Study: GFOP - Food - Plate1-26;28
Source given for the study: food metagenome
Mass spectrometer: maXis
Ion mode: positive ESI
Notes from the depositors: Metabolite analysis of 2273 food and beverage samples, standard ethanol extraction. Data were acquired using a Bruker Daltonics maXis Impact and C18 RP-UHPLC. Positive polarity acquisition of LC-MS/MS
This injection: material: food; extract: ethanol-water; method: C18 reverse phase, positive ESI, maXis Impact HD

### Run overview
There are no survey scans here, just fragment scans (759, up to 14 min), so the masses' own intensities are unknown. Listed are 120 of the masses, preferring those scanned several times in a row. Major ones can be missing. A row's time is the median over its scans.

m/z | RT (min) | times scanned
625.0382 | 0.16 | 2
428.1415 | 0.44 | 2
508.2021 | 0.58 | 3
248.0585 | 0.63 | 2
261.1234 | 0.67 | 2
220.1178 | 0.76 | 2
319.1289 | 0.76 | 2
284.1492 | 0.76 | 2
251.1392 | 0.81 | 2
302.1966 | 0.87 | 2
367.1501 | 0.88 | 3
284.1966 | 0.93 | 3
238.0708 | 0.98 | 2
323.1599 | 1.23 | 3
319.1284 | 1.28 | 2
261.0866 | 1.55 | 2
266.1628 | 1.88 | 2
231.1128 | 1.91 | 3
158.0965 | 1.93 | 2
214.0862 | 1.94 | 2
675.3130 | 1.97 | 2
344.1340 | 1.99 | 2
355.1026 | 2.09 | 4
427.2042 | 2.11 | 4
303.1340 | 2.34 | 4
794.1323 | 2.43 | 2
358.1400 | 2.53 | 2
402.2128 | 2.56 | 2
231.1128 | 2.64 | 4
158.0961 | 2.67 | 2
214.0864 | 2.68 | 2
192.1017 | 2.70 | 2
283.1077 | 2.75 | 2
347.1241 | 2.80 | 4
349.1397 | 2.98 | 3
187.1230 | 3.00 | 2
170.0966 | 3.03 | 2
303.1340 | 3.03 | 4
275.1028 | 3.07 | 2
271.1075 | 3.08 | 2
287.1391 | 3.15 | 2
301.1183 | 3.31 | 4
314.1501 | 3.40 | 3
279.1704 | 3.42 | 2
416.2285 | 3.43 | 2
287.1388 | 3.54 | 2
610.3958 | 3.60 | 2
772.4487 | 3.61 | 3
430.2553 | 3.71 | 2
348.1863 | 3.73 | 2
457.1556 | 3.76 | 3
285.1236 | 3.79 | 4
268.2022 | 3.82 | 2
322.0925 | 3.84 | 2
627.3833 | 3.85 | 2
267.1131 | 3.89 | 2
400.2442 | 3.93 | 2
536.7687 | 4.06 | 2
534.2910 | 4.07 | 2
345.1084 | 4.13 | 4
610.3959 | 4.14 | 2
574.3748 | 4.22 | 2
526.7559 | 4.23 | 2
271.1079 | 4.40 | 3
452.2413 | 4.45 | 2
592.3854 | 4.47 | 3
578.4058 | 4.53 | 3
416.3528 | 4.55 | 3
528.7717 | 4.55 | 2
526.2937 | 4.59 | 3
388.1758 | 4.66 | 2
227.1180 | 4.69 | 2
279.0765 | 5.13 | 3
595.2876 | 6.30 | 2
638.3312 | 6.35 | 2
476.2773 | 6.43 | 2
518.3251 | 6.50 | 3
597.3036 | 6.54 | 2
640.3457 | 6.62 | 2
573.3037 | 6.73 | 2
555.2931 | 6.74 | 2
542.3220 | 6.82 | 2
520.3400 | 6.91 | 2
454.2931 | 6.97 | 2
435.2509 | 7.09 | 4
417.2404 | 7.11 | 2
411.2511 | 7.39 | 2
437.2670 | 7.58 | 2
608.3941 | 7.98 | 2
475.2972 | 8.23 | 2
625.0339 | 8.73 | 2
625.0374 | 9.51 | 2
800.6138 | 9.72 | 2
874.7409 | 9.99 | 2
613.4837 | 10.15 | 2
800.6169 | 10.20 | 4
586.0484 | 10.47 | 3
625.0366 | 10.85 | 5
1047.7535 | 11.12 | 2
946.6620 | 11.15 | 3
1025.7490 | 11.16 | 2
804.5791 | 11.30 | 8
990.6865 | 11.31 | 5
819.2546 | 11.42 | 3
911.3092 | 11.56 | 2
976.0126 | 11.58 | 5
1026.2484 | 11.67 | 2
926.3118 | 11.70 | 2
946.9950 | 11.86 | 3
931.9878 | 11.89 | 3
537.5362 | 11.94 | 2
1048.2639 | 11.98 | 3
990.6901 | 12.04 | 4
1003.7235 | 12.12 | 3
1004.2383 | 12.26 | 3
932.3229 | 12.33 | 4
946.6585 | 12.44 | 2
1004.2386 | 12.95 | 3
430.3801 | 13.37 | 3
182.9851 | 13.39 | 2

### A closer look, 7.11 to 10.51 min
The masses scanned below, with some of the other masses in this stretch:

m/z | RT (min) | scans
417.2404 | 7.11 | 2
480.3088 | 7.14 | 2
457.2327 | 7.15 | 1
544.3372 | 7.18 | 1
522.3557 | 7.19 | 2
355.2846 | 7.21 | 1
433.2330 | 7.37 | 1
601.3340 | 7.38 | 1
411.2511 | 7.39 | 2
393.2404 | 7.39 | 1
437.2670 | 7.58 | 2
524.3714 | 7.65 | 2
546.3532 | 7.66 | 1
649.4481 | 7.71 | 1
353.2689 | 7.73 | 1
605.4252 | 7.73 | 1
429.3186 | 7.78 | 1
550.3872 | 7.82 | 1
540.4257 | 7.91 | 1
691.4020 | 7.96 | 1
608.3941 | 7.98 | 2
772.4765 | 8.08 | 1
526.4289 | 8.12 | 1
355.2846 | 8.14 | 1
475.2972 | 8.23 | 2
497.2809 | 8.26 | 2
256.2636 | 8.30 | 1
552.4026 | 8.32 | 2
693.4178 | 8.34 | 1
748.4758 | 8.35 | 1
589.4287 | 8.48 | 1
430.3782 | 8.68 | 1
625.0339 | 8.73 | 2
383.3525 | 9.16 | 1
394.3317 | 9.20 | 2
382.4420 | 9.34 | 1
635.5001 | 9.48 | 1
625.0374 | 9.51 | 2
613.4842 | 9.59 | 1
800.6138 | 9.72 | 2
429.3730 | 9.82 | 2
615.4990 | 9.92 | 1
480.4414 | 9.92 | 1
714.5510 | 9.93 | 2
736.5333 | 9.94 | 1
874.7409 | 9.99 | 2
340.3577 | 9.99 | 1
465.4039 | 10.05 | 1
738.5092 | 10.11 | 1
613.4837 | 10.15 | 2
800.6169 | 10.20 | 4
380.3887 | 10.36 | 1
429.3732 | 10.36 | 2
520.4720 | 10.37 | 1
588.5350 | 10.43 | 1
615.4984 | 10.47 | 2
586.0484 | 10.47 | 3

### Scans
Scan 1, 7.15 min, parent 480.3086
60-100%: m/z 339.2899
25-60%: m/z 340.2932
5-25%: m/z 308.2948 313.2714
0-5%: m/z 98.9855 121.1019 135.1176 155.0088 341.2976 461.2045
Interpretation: Lipid: LPE 18:1 (C23H46NO7P, [M+H]+).
Fragment ions: 339.2899 = C21H39O3+; 308.2948 = C20H38NO+

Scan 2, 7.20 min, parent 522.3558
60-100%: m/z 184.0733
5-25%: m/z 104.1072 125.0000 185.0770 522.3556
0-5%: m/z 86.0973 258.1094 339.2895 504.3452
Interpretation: [M+H]+ of LPC 18:1, C26H52NO7P (rule-based lipid annotation). Double-bond position and branching are not determined.
Fragment ions: 522.3556 = C26H53NO7P+ precursor; 504.3452 = C26H51NO6P+ loss of H2O; 339.2895 = C21H39O3+; 184.0733 = C5H15NO4P+; 125.0000 = C2H6O4P+; 104.1072 = C5H14NO+; 86.0973 = C5H12N+

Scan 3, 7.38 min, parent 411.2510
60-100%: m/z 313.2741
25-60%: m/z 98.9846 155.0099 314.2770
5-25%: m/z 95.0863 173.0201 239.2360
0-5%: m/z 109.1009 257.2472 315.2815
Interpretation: Probably LPA 16:0, C19H39O7P, as [M+H]+. Confidence 0.78.
Fragment ions: 313.2741 = C19H37O3+ loss of H3PO4; 173.0201 = C3H10O6P+; 155.0099 = C3H8O5P+; 98.9846 = H4O4P+; 95.0863 = C7H11+

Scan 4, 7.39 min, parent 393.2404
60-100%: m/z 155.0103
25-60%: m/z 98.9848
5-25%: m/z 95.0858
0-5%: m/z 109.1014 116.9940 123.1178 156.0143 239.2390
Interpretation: Composition C19H38O6P+; not identified further. Confidence 0.99. Likely class: Glycerophospholipids.
Fragment ions: 155.0103 = C3H8O5P+; 98.9848 = H4O4P+; 95.0858 = C7H11+

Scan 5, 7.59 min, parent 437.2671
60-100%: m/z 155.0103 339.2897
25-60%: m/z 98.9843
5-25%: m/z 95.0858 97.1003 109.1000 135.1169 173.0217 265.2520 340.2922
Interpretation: C21H41O7P, seen as [M+H]+: LPA 18:1.
Fragment ions: 339.2897 = C21H39O3+ loss of H3PO4; 265.2520 = C18H33O+; 173.0217 = C3H10O6P+; 155.0103 = C3H8O5P+; 135.1169 = C10H15+; 98.9843 = H4O4P+; 97.1003 = C7H13+; 95.0858 = C7H11+

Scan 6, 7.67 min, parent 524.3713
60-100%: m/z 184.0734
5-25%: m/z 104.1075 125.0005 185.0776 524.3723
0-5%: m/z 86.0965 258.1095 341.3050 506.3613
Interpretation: Level 3: LPC 18:0 | C26H54NO7P | [M+H]+.
Fragment ions: 524.3723 = C26H55NO7P+ precursor; 506.3613 = C26H53NO6P+ loss of H2O; 341.3050 = C21H41O3+; 184.0734 = C5H15NO4P+; 125.0005 = C2H6O4P+; 104.1075 = C5H14NO+

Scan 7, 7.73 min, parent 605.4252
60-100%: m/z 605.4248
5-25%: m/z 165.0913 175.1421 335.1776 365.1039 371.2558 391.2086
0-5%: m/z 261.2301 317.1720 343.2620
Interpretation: Tentative composition C30H62NaO10+. This ion alone may not settle the call.

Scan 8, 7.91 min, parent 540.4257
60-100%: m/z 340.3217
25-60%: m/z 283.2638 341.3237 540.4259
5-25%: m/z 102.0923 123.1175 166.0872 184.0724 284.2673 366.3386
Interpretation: C31H58NO6+; most likely C31H57NO6 as [M+H]+. No structure assigned. Confidence 0.81.
Candidates for C31H57NO6 [M+H]+, with the chance of each: CCCCCCCCCCCCCCCC(=O)OCCN1C(C)(C)CC(OC(=O)CCC(=O)O)CC1(C)C (in silico) 23%; something else 77%
Fragment ions: 540.4259 = C31H58NO6+ precursor; 340.3217 = C21H42NO2+; 283.2638 = C18H35O2+; 166.0872 = C9H12NO2+; 123.1175 = C9H15+; 102.0923 = C5H12NO+

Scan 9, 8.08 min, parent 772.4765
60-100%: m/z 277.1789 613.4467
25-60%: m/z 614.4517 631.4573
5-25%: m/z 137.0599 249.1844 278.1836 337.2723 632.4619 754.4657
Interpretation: Mass differences fit H2O to 754.4657, C2H8NO4P to 631.4573. Formula: undetermined. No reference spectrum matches.

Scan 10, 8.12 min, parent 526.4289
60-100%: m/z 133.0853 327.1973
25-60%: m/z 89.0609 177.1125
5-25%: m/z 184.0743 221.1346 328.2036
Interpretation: Tentative composition C27H60NO8+. This scan alone may not settle the call.

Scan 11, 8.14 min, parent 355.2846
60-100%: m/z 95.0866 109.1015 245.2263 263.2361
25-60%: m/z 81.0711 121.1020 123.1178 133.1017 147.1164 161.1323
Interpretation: C21H39O4+; most likely C21H38O4 as [M+H]+. No structure assigned. Confidence 0.95.
Fragment ions: 263.2361 = C18H31O+ loss of C3H8O3; 245.2263 = C18H29+; 161.1323 = C12H17+; 147.1164 = C11H15+; 133.1017 = C10H13+; 123.1178 = C9H15+; 121.1020 = C9H13+; 109.1015 = C8H13+

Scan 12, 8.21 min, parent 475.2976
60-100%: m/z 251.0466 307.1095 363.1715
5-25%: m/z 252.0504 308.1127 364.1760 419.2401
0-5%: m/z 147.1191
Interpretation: C28H44O4P+; most likely C28H43O4P as [M+H]+. No structure assigned. Confidence 0.90.
Fragment ions: 363.1715 = C20H28O4P+; 307.1095 = C16H20O4P+; 251.0466 = C12H12O4P+

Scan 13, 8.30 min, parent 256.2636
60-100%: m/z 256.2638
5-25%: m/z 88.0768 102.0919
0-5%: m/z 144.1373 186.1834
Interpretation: Tentatively amylamine-C11:0, CCCCCCCCCCC(=O)NCCCCC or a related isomer (C16H33NO, [M+H]+). Confidence 0.53.
Candidates for C16H33NO [M+H]+, with the chance of each: amylamine-C11:0, CCCCCCCCCCC(=O)NCCCCC 30%; 6-methyl-N-octylheptanamide, CCCCCCCCNC(=O)CCCCC(C)C 13%; N-(9-methyldecyl)pentanamide, CCCCC(=O)NCCCCCCCCC(C)C 8%; N-dodecylbutanamide, CCCCCCCCCCCCNC(=O)CCC 5%; N-tetradecylacetamide, CCCCCCCCCCCCCCNC(C)=O 5%; something else 39%
Fragment ions: 256.2638 = C16H34NO+ precursor; 102.0919 = C5H12NO+

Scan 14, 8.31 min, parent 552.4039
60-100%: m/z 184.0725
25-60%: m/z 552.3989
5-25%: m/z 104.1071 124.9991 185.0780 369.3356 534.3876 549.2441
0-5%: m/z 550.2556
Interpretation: Lipid: LPC 20:0 (C28H58NO7P, [M+H]+).
Fragment ions: 552.3989 = C28H59NO7P+ precursor; 369.3356 = C23H45O3+; 184.0725 = C5H15NO4P+; 124.9991 = C2H6O4P+; 104.1071 = C5H14NO+

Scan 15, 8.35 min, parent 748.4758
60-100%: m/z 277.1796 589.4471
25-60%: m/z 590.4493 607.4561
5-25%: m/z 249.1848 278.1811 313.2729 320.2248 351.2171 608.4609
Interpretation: Tentative composition C38H71NO11P+. Confidence 0.59.
Fragment ions: 607.4561 = C36H63O7+; 589.4471 = C36H61O6+; 351.2171 = C20H31O5+; 313.2729 = C19H37O3+; 277.1796 = C17H25O3+; 249.1848 = C16H25O2+

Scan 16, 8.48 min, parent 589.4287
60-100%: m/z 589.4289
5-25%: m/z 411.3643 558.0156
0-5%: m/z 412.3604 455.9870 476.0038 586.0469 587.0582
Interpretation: Tentative composition C30H62NaO9+. This ion alone may not settle the call.

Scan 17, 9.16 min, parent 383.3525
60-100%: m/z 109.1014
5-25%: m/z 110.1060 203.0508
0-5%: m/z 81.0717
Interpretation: C24H47O3+; most likely C24H46O3 as [M+H]+. No structure assigned. Confidence 0.85.
Fragment ions: 109.1014 = C8H13+

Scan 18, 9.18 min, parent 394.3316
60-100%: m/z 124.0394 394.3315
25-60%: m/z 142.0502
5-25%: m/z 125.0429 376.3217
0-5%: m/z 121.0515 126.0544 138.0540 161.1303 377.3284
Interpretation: Tentative composition C24H44NO3+. Confidence 0.53.
Fragment ions: 394.3315 = C24H44NO3+ precursor; 376.3217 = C24H42NO2+ loss of H2O; 142.0502 = C6H8NO3+; 124.0394 = C6H6NO2+

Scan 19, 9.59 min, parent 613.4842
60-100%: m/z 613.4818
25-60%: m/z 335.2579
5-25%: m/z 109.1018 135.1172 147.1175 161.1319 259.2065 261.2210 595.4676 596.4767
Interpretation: C39H65O5+; most likely C39H64O5 as [M+H]+. No structure assigned.

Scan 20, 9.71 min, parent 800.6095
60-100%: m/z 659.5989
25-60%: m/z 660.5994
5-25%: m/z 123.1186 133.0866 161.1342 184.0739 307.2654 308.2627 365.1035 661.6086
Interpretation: Tentative composition C45H85NO8P+. The selected precursor is its M+2 isotope peak. Confidence 0.59.

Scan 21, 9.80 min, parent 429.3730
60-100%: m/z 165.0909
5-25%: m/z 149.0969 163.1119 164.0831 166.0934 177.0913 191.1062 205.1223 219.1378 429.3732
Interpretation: C29H49O2+; most likely C29H48O2 as [M+H]+. No structure assigned. Confidence 0.74. Likely class: Prenol lipids.
Fragment ions: 429.3732 = C29H49O2+ precursor; 219.1378 = C14H19O2+; 205.1223 = C13H17O2+; 191.1062 = C12H15O2+; 177.0913 = C11H13O2+; 165.0909 = C10H13O2+; 164.0831 = C10H12O2+•; 163.1119 = C11H15O+; 149.0969 = C10H13O+

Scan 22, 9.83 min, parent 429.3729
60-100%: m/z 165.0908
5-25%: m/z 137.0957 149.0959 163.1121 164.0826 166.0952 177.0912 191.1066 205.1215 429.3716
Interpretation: Composition C29H49O2+; not identified further. Confidence 0.96.
Fragment ions: 429.3716 = C29H49O2+ precursor; 205.1215 = C13H17O2+; 191.1066 = C12H15O2+; 177.0912 = C11H13O2+; 165.0908 = C10H13O2+; 164.0826 = C10H12O2+•; 163.1121 = C11H15O+; 149.0959 = C10H13O+; 137.0957 = C9H13O+

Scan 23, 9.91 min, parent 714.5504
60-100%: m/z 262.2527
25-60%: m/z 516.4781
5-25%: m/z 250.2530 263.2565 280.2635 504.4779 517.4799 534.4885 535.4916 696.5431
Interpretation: Tentatively the lipid HexCer 34:2;O3 (C40H75NO9, [M+H]+). Confidence 0.53.
Fragment ions: 696.5431 = C40H74NO8+ loss of H2O; 534.4885 = C34H64NO3+; 516.4781 = C34H62NO2+; 504.4779 = C33H62NO2+; 280.2635 = C18H34NO+; 262.2527 = C18H32N+; 250.2530 = C17H32N+

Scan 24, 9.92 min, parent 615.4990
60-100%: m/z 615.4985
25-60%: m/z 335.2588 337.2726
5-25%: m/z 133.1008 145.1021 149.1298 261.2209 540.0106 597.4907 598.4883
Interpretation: Tentative composition C39H67O5+.

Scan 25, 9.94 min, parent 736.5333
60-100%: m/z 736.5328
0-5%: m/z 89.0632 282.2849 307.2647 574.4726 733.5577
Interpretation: Elutes with scan 23, and the two masses fit one molecule, C40H75NO9, as [M+H]+ there and [M+Na]+ here. The ion is then C40H75NNaO9+.

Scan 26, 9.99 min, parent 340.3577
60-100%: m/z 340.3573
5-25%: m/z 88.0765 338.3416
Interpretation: C22H46NO+; most likely C22H45NO as [M+H]+. No structure assigned. Confidence 0.93.
Candidates for C22H45NO [M+H]+, with the chance of each: 4-octadecylmorpholine, CCCCCCCCCCCCCCCCCCN1CCOCC1 15%; N-octadecylbutanamide, CCCCCCCCCCCCCCCCCCNC(=O)CCC 4%; something else 81%
Fragment ions: 340.3573 = C22H46NO+ precursor; 88.0765 = C4H10NO+

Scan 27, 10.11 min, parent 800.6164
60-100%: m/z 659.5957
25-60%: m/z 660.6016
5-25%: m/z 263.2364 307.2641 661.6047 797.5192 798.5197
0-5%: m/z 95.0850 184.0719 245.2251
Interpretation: PE 40:2, C45H86NO8P, [M+H]+; phosphatidylethanolamine by its class-specific fragments. Only the total of carbons and double bonds is known.
Fragment ions: 659.5957 = C43H79O4+; 307.2641 = C20H35O2+; 263.2364 = C18H31O+; 95.0850 = C7H11+

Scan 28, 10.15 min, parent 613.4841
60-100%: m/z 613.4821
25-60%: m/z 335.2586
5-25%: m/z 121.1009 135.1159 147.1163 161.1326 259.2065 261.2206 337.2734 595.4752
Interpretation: C39H65O5+; most likely C39H64O5 as [M+H]+. No structure assigned. Confidence 0.94. Likely class: Glycerolipids.
Fragment ions: 613.4821 = C39H65O5+ precursor; 337.2734 = C21H37O3+; 335.2586 = C21H35O3+; 261.2206 = C18H29O+; 259.2065 = C18H27O+; 161.1326 = C12H17+; 147.1163 = C11H15+; 121.1009 = C9H13+

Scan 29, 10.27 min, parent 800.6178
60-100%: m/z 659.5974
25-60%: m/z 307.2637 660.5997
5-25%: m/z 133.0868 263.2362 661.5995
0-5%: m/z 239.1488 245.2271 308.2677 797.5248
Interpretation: phosphatidylethanolamine; PE 40:2; C45H86NO8P; [M+H]+.
Fragment ions: 659.5974 = C43H79O4+; 307.2637 = C20H35O2+; 263.2362 = C18H31O+; 245.2271 = C18H29+

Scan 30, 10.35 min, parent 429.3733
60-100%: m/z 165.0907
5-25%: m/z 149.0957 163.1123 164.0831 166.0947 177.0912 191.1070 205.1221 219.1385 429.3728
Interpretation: Composition C29H49O2+; not identified further. Confidence 0.96.
Fragment ions: 429.3728 = C29H49O2+ precursor; 219.1385 = C14H19O2+; 205.1221 = C13H17O2+; 191.1070 = C12H15O2+; 177.0912 = C11H13O2+; 165.0907 = C10H13O2+; 164.0831 = C10H12O2+•; 163.1123 = C11H15O+; 149.0957 = C10H13O+

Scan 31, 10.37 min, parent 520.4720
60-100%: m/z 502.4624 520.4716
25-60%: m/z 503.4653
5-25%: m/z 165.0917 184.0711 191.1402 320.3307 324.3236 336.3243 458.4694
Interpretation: C33H62NO3+; most likely C33H61NO3 as [M+H]+. No structure assigned. Confidence 0.82.
Fragment ions: 520.4716 = C33H62NO3+ precursor; 502.4624 = C33H60NO2+ loss of H2O; 320.3307 = C22H42N+; 165.0917 = C10H13O2+

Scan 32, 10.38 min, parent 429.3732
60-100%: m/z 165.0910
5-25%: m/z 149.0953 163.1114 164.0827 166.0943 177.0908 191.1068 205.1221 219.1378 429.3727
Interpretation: C29H49O2+; most likely C29H48O2 as [M+H]+. No structure assigned. Confidence 0.74.
Fragment ions: 429.3727 = C29H49O2+ precursor; 219.1378 = C14H19O2+; 205.1221 = C13H17O2+; 191.1068 = C12H15O2+; 177.0908 = C11H13O2+; 165.0910 = C10H13O2+; 164.0827 = C10H12O2+•; 163.1114 = C11H15O+; 149.0953 = C10H13O+

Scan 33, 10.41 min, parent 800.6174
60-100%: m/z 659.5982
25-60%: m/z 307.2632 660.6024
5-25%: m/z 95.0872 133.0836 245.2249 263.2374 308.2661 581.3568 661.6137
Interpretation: Fragments are those of a phosphatidylethanolamine. Mass fits PE 40:2, C45H86NO8P, as [M+H]+. Only the total of carbons and double bonds is known.
Fragment ions: 661.6137 = C43H81O4+; 659.5982 = C43H79O4+; 307.2632 = C20H35O2+; 263.2374 = C18H31O+

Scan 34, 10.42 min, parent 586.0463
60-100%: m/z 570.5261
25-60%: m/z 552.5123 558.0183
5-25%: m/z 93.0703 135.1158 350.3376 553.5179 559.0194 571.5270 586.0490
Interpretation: Low-mass fragments fit 93.0703 C7H9+. Formula: undetermined. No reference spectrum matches.

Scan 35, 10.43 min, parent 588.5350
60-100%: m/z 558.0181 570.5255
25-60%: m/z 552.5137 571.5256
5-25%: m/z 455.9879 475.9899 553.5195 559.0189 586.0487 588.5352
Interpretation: C38H70NO3+; most likely C38H69NO3 as [M+H]+. No structure assigned.

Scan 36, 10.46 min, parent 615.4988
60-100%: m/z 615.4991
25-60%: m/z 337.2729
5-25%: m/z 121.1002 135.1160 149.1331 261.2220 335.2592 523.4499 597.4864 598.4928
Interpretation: Tentative composition C39H67O5+.
Fragment ions: 615.4991 = C39H67O5+ precursor; 597.4864 = C39H65O4+ loss of H2O; 523.4499 = C36H59O2+ loss of C3H8O3; 337.2729 = C21H37O3+; 335.2592 = C21H35O3+; 261.2220 = C18H29O+; 149.1331 = C11H17+; 135.1160 = C10H15+

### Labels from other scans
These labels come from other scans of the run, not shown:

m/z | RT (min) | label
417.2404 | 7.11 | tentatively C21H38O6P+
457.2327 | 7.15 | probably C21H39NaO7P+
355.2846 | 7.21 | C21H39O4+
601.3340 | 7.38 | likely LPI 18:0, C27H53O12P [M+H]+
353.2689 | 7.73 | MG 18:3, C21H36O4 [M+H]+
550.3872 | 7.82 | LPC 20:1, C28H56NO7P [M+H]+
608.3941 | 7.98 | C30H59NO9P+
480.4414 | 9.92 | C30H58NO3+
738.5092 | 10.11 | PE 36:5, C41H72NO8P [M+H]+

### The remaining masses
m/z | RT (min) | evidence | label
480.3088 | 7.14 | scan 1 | LPE 18:1, C23H46NO7P [M+H]+
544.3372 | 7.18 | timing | probably [M+Na]+ of the molecule that gives 522.3557 (LPC 18:1)
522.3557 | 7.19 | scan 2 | LPC 18:1, C26H52NO7P [M+H]+
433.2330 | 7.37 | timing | probably [M+Na]+ of the molecule that gives 411.2511 (likely LPA 16:0)
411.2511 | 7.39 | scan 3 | likely LPA 16:0, C19H39O7P [M+H]+
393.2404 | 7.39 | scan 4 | C19H38O6P+
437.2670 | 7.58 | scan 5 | putatively LPA 18:1, C21H41O7P [M+H]+
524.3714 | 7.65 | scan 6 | LPC 18:0, C26H54NO7P [M+H]+
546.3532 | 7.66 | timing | probably [M+Na]+ of the molecule that gives 524.3714 (LPC 18:0)
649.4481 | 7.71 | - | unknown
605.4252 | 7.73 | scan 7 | tentatively C30H62NaO10+
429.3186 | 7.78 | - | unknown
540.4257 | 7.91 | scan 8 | probably C31H57NO6 [M+H]+
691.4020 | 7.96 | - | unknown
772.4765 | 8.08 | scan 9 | unknown
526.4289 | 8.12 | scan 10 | tentatively C27H60NO8+
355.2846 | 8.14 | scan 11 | probably C21H38O4 [M+H]+
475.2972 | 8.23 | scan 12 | probably C28H43O4P [M+H]+
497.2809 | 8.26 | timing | probably [M+Na]+ of the molecule that gives 475.2972 (C28H43O4P)
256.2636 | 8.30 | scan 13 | tentatively amylamine-C11:0 or an isomer, C16H33NO [M+H]+
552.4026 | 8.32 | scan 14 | LPC 20:0, C28H58NO7P [M+H]+
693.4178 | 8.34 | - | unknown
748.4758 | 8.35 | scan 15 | tentatively C38H71NO11P+
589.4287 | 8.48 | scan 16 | tentatively C30H62NaO9+
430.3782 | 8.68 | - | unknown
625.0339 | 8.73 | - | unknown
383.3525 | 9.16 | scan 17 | probably C24H46O3 [M+H]+
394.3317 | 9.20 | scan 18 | tentatively C24H44NO3+
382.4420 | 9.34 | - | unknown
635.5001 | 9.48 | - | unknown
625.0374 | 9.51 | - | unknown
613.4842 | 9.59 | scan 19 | probably C39H64O5 [M+H]+
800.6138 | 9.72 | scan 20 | perhaps an isotope peak of C45H85NO8P+
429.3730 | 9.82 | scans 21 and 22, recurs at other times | probably C29H48O2 [M+H]+ (perhaps background, or a peak's tail)
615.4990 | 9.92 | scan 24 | tentatively C39H67O5+
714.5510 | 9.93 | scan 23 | tentatively HexCer 34:2;O3, C40H75NO9 [M+H]+
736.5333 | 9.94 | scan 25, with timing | probably [M+Na]+ of the molecule that gives 714.5510 (tentatively HexCer 34:2;O3)
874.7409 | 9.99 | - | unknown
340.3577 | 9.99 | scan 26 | probably C22H45NO [M+H]+
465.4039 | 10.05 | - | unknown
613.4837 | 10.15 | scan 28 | probably C39H64O5 [M+H]+
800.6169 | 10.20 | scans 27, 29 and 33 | PE 40:2, C45H86NO8P [M+H]+
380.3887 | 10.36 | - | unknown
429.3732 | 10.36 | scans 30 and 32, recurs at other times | probably C29H48O2 [M+H]+ (perhaps background, or a peak's tail)
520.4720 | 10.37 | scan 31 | probably C33H61NO3 [M+H]+
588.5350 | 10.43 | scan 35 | probably C38H69NO3 [M+H]+
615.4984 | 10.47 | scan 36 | tentatively C39H67O5+
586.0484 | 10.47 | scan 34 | unknown

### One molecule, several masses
- At 7.19 min, 2 masses probably come from one molecule, LPC 18:1 (C26H52NO7P): 522.3557 [M+H]+ and 544.3372 [M+Na]+.
- At 7.39 min, 2 masses probably come from one molecule, likely LPA 16:0 (C19H39O7P): 411.2511 [M+H]+ and 433.2330 [M+Na]+.
- At 7.65 min, 2 masses probably come from one molecule, LPC 18:0 (C26H54NO7P): 524.3714 [M+H]+ and 546.3532 [M+Na]+.
- At 8.23 min, 2 masses probably come from one molecule, C28H43O4P: 475.2972 [M+H]+ and 497.2809 [M+Na]+.
- At 9.93 min, 2 masses probably come from one molecule, tentatively HexCer 34:2;O3 (C40H75NO9): 714.5510 [M+H]+ and 736.5333 [M+Na]+.